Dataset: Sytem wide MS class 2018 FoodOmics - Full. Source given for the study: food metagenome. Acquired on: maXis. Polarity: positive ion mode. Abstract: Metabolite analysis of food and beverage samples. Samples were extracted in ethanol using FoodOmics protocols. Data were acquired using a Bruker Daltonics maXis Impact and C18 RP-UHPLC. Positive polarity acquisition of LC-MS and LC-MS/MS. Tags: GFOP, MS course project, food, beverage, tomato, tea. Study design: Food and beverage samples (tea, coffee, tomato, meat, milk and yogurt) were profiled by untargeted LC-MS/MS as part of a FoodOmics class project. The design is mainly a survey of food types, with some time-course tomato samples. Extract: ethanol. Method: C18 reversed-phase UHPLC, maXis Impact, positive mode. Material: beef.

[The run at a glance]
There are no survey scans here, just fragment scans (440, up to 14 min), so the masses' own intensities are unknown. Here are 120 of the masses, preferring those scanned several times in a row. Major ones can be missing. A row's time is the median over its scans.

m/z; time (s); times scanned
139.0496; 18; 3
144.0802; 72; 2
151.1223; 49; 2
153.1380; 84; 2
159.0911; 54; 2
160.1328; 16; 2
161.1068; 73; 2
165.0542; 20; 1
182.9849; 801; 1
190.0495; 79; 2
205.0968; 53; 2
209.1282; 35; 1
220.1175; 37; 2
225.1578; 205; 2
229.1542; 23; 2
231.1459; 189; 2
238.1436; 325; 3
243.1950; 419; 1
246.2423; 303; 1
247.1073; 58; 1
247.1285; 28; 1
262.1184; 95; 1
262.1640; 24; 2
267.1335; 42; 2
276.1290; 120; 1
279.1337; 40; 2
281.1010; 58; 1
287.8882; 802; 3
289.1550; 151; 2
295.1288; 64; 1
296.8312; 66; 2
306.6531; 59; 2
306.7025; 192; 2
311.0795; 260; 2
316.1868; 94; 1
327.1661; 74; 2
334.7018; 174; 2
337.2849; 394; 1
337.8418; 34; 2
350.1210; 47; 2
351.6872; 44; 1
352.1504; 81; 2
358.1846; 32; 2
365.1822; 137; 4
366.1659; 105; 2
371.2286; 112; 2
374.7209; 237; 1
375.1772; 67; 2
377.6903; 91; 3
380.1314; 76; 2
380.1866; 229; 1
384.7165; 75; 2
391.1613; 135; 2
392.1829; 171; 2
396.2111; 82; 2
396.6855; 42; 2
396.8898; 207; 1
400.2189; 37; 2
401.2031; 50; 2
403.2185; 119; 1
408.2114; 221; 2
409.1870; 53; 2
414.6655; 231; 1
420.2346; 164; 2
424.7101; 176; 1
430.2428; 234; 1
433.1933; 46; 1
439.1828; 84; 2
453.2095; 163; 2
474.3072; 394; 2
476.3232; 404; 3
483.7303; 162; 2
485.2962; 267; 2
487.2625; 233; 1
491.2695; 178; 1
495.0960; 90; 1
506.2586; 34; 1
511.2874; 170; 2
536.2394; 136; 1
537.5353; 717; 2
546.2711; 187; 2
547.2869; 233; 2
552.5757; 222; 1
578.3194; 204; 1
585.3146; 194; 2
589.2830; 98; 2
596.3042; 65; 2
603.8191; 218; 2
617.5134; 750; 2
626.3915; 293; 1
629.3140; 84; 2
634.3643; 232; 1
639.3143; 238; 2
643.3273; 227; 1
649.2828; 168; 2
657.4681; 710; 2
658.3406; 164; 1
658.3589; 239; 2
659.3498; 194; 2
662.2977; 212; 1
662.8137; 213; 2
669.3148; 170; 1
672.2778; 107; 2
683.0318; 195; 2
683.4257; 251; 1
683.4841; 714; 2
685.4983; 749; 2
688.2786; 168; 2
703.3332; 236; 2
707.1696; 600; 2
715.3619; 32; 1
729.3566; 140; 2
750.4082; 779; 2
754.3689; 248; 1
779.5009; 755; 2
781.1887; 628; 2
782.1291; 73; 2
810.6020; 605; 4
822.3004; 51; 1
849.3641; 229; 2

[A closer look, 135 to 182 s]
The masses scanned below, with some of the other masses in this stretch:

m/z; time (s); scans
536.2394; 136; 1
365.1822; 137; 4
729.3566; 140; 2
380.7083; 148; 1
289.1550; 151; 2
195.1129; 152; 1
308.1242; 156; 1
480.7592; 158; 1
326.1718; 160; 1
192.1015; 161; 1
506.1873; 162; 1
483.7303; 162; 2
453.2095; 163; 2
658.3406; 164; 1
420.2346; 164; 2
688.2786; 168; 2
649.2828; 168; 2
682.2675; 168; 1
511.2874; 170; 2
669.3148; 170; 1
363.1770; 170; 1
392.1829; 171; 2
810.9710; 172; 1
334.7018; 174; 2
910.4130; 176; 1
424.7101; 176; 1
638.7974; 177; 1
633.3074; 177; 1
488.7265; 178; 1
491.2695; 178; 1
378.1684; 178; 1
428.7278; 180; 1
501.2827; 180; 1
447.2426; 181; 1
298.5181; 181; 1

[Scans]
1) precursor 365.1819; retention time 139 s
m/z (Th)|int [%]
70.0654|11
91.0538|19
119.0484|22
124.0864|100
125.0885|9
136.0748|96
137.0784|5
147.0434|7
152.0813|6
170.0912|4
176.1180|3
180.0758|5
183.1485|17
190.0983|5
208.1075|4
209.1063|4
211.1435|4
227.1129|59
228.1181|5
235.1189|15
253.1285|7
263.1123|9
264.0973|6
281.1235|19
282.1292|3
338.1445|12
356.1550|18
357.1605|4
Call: Fragments with one fitting formula: 91.0538 C7H7+, 70.0654 C4H8N+. Commonly read as 91.0538 (benzyl or tropylium), though other structures fit.

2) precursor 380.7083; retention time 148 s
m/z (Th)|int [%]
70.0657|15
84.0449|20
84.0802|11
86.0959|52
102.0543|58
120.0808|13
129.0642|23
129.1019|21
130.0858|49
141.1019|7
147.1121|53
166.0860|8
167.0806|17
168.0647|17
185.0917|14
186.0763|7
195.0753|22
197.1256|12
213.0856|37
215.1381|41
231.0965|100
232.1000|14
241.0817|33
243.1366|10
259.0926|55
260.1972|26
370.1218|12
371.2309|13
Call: Fragments with one fitting formula: 120.0808 C8H10N+, 102.0543 C4H8NO2+, 86.0959 C5H12N+, 84.0802 C5H10N+, 84.0449 C4H6NO+, 70.0657 C4H8N+. Commonly read as 86.0959 (leucine or isoleucine immonium), 84.0449 (glutamate or glutamine fragment), 70.0657 (proline immonium), though other structures fit.

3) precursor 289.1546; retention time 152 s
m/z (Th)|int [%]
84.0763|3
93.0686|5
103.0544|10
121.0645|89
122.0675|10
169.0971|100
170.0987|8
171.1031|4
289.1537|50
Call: Formula candidates: C16H21N2O3+, score 0.86. If right, neutral C16H20N2O3, [M+H]+. Assuming C16H21N2O3+: fragment formulas: 169.0971 C8H13N2O2+, 121.0645 C8H9O+, 103.0544 C8H7+, 93.0686 C7H9+.

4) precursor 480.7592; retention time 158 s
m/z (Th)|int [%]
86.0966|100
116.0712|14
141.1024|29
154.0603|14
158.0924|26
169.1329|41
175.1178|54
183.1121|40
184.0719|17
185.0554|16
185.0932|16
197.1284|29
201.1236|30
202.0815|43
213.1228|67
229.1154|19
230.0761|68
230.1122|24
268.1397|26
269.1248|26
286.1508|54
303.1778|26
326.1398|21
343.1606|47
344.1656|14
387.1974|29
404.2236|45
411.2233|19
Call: Fragments with one fitting formula: 141.1024 C7H13N2O+, 116.0712 C5H10NO2+, 86.0966 C5H12N+.

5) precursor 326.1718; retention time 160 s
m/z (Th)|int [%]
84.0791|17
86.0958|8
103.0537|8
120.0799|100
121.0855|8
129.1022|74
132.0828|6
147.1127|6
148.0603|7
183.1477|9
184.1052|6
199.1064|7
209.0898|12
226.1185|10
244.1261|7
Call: Fragments with one fitting formula: 120.0799 C8H10N+, 103.0537 C8H7+, 86.0958 C5H12N+. Commonly read as 120.0799 (phenylalanine immonium), though other structures fit.

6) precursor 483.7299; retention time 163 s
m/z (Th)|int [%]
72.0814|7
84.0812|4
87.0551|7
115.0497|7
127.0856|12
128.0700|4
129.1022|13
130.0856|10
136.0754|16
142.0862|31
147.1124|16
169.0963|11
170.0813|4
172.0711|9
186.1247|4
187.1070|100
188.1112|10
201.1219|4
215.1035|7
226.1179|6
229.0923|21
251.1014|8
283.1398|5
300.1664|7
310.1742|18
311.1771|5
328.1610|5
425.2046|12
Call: Fragments with one fitting formula: 142.0862 C7H12NO2+, 87.0551 C3H7N2O+, 72.0814 C4H10N+.

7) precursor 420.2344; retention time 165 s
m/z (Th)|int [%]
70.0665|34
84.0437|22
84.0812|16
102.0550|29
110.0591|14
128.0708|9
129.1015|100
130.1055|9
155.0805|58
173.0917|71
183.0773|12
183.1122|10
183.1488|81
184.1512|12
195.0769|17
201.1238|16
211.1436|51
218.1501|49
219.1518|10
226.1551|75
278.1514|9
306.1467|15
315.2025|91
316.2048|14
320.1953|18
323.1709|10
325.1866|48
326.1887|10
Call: Fragments with one fitting formula: 128.0708 C6H10NO2+, 102.0550 C4H8NO2+, 84.0812 C5H10N+, 84.0437 C4H6NO+. Commonly read as 84.0812 (lysine or pipecolate immonium), 84.0437 (glutamate or glutamine fragment), though other structures fit.

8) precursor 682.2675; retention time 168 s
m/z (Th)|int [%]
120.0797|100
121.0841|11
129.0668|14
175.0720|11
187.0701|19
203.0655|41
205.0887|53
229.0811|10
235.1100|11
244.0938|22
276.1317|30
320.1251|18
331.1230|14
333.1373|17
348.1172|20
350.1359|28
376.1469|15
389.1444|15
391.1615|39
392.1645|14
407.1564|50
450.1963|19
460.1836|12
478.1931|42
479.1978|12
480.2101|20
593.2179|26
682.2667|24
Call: Likely formula C28H39N7O13 ([M+H]+, ion C28H40N7O13+). Estimated probability 0.80.
Candidates for C28H39N7O13 [M+H]+, with the chance of each: CC(NC(=O)C(CC(=O)O)NC(=O)C(C)NC(=O)CNC(=O)C(Cc1ccccc1)NC(=O)C(CC(=O)O)NC(=O)C(N)CO)C(=O)O (in silico) (15%); something else (85%)
Assigned peaks: 682.2667: precursor; 593.2179: C25H33N6O11+; 244.0938: C10H10N7O+; 235.1100: C17H15O+; 205.0887: C15H11N+•; 187.0701: C7H11N2O4+; 175.0720: C7H7N6+; 120.0797: C8H10N+

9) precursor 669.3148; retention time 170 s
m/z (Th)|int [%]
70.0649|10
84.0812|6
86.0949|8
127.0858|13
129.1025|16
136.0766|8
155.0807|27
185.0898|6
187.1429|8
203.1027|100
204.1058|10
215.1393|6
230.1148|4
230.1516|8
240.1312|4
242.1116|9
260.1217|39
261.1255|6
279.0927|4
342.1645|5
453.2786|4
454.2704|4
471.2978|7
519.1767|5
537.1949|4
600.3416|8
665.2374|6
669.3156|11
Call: Fragments with one fitting formula: 86.0949 C5H12N+, 84.0812 C5H10N+, 70.0649 C4H8N+.

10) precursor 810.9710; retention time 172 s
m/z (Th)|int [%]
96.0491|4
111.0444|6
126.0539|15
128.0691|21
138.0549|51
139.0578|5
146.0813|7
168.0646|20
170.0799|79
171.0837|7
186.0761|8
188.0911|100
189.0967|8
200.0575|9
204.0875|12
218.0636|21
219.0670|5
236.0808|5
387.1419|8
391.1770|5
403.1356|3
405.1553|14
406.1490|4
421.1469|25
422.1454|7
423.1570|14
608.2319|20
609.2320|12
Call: Fragments with one fitting formula: 138.0549 C7H8NO2+, 111.0444 C6H7O2+.

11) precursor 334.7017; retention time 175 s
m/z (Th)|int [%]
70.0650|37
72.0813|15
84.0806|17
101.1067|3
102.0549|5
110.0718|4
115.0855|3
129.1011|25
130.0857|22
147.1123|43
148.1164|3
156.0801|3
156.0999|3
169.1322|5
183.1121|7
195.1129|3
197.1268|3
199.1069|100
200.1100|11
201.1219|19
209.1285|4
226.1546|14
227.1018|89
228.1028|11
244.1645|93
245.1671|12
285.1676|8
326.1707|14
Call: Fragments with one fitting formula: 102.0549 C4H8NO2+, 84.0806 C5H10N+, 72.0813 C4H10N+, 70.0650 C4H8N+. Commonly read as 84.0806 (lysine or pipecolate immonium), 70.0650 (proline immonium), though other structures fit.

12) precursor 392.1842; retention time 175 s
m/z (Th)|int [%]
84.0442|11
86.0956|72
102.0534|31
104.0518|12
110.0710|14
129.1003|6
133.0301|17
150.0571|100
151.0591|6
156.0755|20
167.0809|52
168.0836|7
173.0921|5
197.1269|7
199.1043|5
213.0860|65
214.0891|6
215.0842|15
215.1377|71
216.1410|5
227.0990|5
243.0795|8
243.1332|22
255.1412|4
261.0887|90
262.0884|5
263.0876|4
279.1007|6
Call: [M+H]+ of C16H29N3O6S; a weak lead is Ile-Met-Glu, CCC(C)C(N)C(=O)NC(CCSC)C(=O)NC(CCC(=O)O)C(=O)O or something close to it. Estimated probability 0.51.
Assigned peaks: 279.1007: C10H19N2O5S+; 262.0884: C14H16NO2S+; 261.0887: C10H17N2O4S+; 255.1412: C14H23O2S+; 243.1332: C11H19N2O4+; 243.0795: C10H15N2O3S+; 215.1377: C10H19N2O3+; 215.0842: C9H15N2O2S+; 213.0860: C9H13N2O4+; 197.1269: C10H17N2O2+; 173.0921: C7H13N2O3+; 167.0809: C8H11N2O2+; 156.0755: C6H10N3O2+; 150.0571: C5H12NO2S+; 110.0710: C5H8N3+; 104.0518: C4H10NS+; 102.0534: C4H8NO2+; 86.0956: C5H12N+; 84.0442: C4H6NO+

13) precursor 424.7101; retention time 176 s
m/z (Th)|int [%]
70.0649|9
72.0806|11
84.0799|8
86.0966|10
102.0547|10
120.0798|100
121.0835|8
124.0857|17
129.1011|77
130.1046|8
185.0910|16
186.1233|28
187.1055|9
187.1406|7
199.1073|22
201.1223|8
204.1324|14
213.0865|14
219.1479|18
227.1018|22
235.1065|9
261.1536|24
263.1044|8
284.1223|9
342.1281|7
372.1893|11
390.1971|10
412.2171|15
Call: Fragments with one fitting formula: 102.0547 C4H8NO2+, 86.0966 C5H12N+, 84.0799 C5H10N+, 72.0806 C4H10N+, 70.0649 C4H8N+.

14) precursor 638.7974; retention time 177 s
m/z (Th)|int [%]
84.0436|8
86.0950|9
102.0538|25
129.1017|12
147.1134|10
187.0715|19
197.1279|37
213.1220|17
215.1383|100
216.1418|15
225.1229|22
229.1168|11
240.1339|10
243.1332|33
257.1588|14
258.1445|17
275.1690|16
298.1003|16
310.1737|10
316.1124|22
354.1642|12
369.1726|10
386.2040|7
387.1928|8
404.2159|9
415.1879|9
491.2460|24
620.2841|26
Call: Fragments with one fitting formula: 102.0538 C4H8NO2+, 86.0950 C5H12N+, 84.0436 C4H6NO+.

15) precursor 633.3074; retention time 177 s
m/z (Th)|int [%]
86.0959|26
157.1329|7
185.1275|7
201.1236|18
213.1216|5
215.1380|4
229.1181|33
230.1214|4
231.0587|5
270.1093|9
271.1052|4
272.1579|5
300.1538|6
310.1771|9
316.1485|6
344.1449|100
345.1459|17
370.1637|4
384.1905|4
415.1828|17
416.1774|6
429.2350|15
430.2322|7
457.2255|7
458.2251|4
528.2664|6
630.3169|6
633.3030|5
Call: Best ion formula, uncertain: C26H45N6O12+. Estimated probability 0.69.
Assigned peaks: 633.3030: precursor; 528.2664: C23H38N5O9+; 430.2322: C23H32N3O5+; 415.1828: C17H27N4O8+; 344.1449: C14H22N3O7+; 316.1485: C13H22N3O6+; 300.1538: C13H22N3O5+; 213.1216: C10H17N2O3+; 201.1236: C9H17N2O3+; 185.1275: C9H17N2O2+; 157.1329: C8H17N2O+; 86.0959: C5H12N+

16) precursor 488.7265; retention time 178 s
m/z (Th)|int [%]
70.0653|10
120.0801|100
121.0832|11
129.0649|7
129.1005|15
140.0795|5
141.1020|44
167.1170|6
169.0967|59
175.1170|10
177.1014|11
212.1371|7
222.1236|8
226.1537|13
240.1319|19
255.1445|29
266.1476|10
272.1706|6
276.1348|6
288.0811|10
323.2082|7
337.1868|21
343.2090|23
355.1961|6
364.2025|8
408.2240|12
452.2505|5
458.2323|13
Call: Fragments with one fitting formula: 129.0649 C5H9N2O2+, 120.0801 C8H10N+, 70.0653 C4H8N+. Commonly read as 120.0801 (phenylalanine immonium), though other structures fit.

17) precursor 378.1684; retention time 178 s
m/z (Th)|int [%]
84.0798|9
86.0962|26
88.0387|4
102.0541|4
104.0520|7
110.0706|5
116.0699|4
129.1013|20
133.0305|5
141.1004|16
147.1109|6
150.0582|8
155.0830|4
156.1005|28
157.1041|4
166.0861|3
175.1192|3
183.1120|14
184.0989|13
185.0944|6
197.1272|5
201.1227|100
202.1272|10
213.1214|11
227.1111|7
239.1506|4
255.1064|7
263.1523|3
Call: Likely formula C15H27N3O6S ([M+H]+, ion C15H28N3O6S+). Estimated probability 0.95.
Candidates for C15H27N3O6S [M+H]+, with the chance of each: Asp-Leu-Met, CSCCC(NC(=O)C(CC(C)C)NC(=O)C(N)CC(=O)O)C(=O)O (6%); Asp-Ile-Met, CCC(C)C(NC(=O)C(N)CC(=O)O)C(=O)NC(CCSC)C(=O)O (6%); something else (88%)
Assigned peaks: 213.1214: C10H17N2O3+; 201.1227: C9H17N2O3+; 197.1272: C10H17N2O2+; 185.0944: C13H13O+; 184.0989: C12H12N2+•; 183.1120: C9H15N2O2+; 156.1005: C8H14NO2+; 150.0582: C5H12NO2S+; 141.1004: C7H13N2O+; 133.0305: C5H9O2S+; 116.0699: C5H10NO2+; 110.0706: C5H8N3+; 104.0520: C4H10NS+; 102.0541: C4H8NO2+; 86.0962: C5H12N+; 84.0798: C5H10N+

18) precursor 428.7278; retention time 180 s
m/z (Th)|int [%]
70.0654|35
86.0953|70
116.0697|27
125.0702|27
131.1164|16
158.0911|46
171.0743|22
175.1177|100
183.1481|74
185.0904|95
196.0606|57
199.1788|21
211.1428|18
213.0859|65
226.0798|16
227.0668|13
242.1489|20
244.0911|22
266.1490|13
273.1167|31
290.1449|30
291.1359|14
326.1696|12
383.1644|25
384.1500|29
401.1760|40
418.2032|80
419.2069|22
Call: Fragments with one fitting formula: 116.0697 C5H10NO2+, 86.0953 C5H12N+, 70.0654 C4H8N+. Commonly read as 86.0953 (leucine or isoleucine immonium), 70.0654 (proline immonium), though other structures fit.

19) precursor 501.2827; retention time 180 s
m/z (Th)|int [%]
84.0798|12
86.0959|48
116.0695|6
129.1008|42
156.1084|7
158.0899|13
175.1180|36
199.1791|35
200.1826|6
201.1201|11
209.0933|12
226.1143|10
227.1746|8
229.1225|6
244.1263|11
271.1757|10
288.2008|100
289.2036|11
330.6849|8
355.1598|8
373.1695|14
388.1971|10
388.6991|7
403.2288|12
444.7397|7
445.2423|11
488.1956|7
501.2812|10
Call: Fragments with one fitting formula: 116.0695 C5H10NO2+, 86.0959 C5H12N+, 84.0798 C5H10N+. Commonly read as 86.0959 (leucine or isoleucine immonium), though other structures fit.

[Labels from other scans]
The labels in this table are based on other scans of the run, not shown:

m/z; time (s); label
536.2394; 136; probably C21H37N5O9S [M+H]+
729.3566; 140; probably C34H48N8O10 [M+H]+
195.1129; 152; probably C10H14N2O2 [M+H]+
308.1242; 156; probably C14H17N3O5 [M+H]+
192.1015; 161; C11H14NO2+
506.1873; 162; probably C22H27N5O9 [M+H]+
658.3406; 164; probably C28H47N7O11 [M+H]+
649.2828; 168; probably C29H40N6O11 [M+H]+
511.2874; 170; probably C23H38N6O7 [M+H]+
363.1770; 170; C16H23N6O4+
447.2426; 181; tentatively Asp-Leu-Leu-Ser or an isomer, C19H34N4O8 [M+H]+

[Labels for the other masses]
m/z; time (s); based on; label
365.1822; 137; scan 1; unknown
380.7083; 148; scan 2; unknown
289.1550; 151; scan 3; unknown
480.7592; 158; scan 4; unknown
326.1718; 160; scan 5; unknown
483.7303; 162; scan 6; unknown
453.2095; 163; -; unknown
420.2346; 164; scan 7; unknown
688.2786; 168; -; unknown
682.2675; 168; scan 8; probably C28H39N7O13 [M+H]+
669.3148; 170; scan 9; unknown
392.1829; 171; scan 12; tentatively Ile-Met-Glu or an isomer, C16H29N3O6S [M+H]+
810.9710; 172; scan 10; unknown
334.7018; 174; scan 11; unknown
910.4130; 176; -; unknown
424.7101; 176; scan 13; unknown
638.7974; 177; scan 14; unknown
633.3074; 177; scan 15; tentatively C26H45N6O12+
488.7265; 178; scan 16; unknown
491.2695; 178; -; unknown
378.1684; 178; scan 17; probably C15H27N3O6S [M+H]+
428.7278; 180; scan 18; unknown
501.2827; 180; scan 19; unknown
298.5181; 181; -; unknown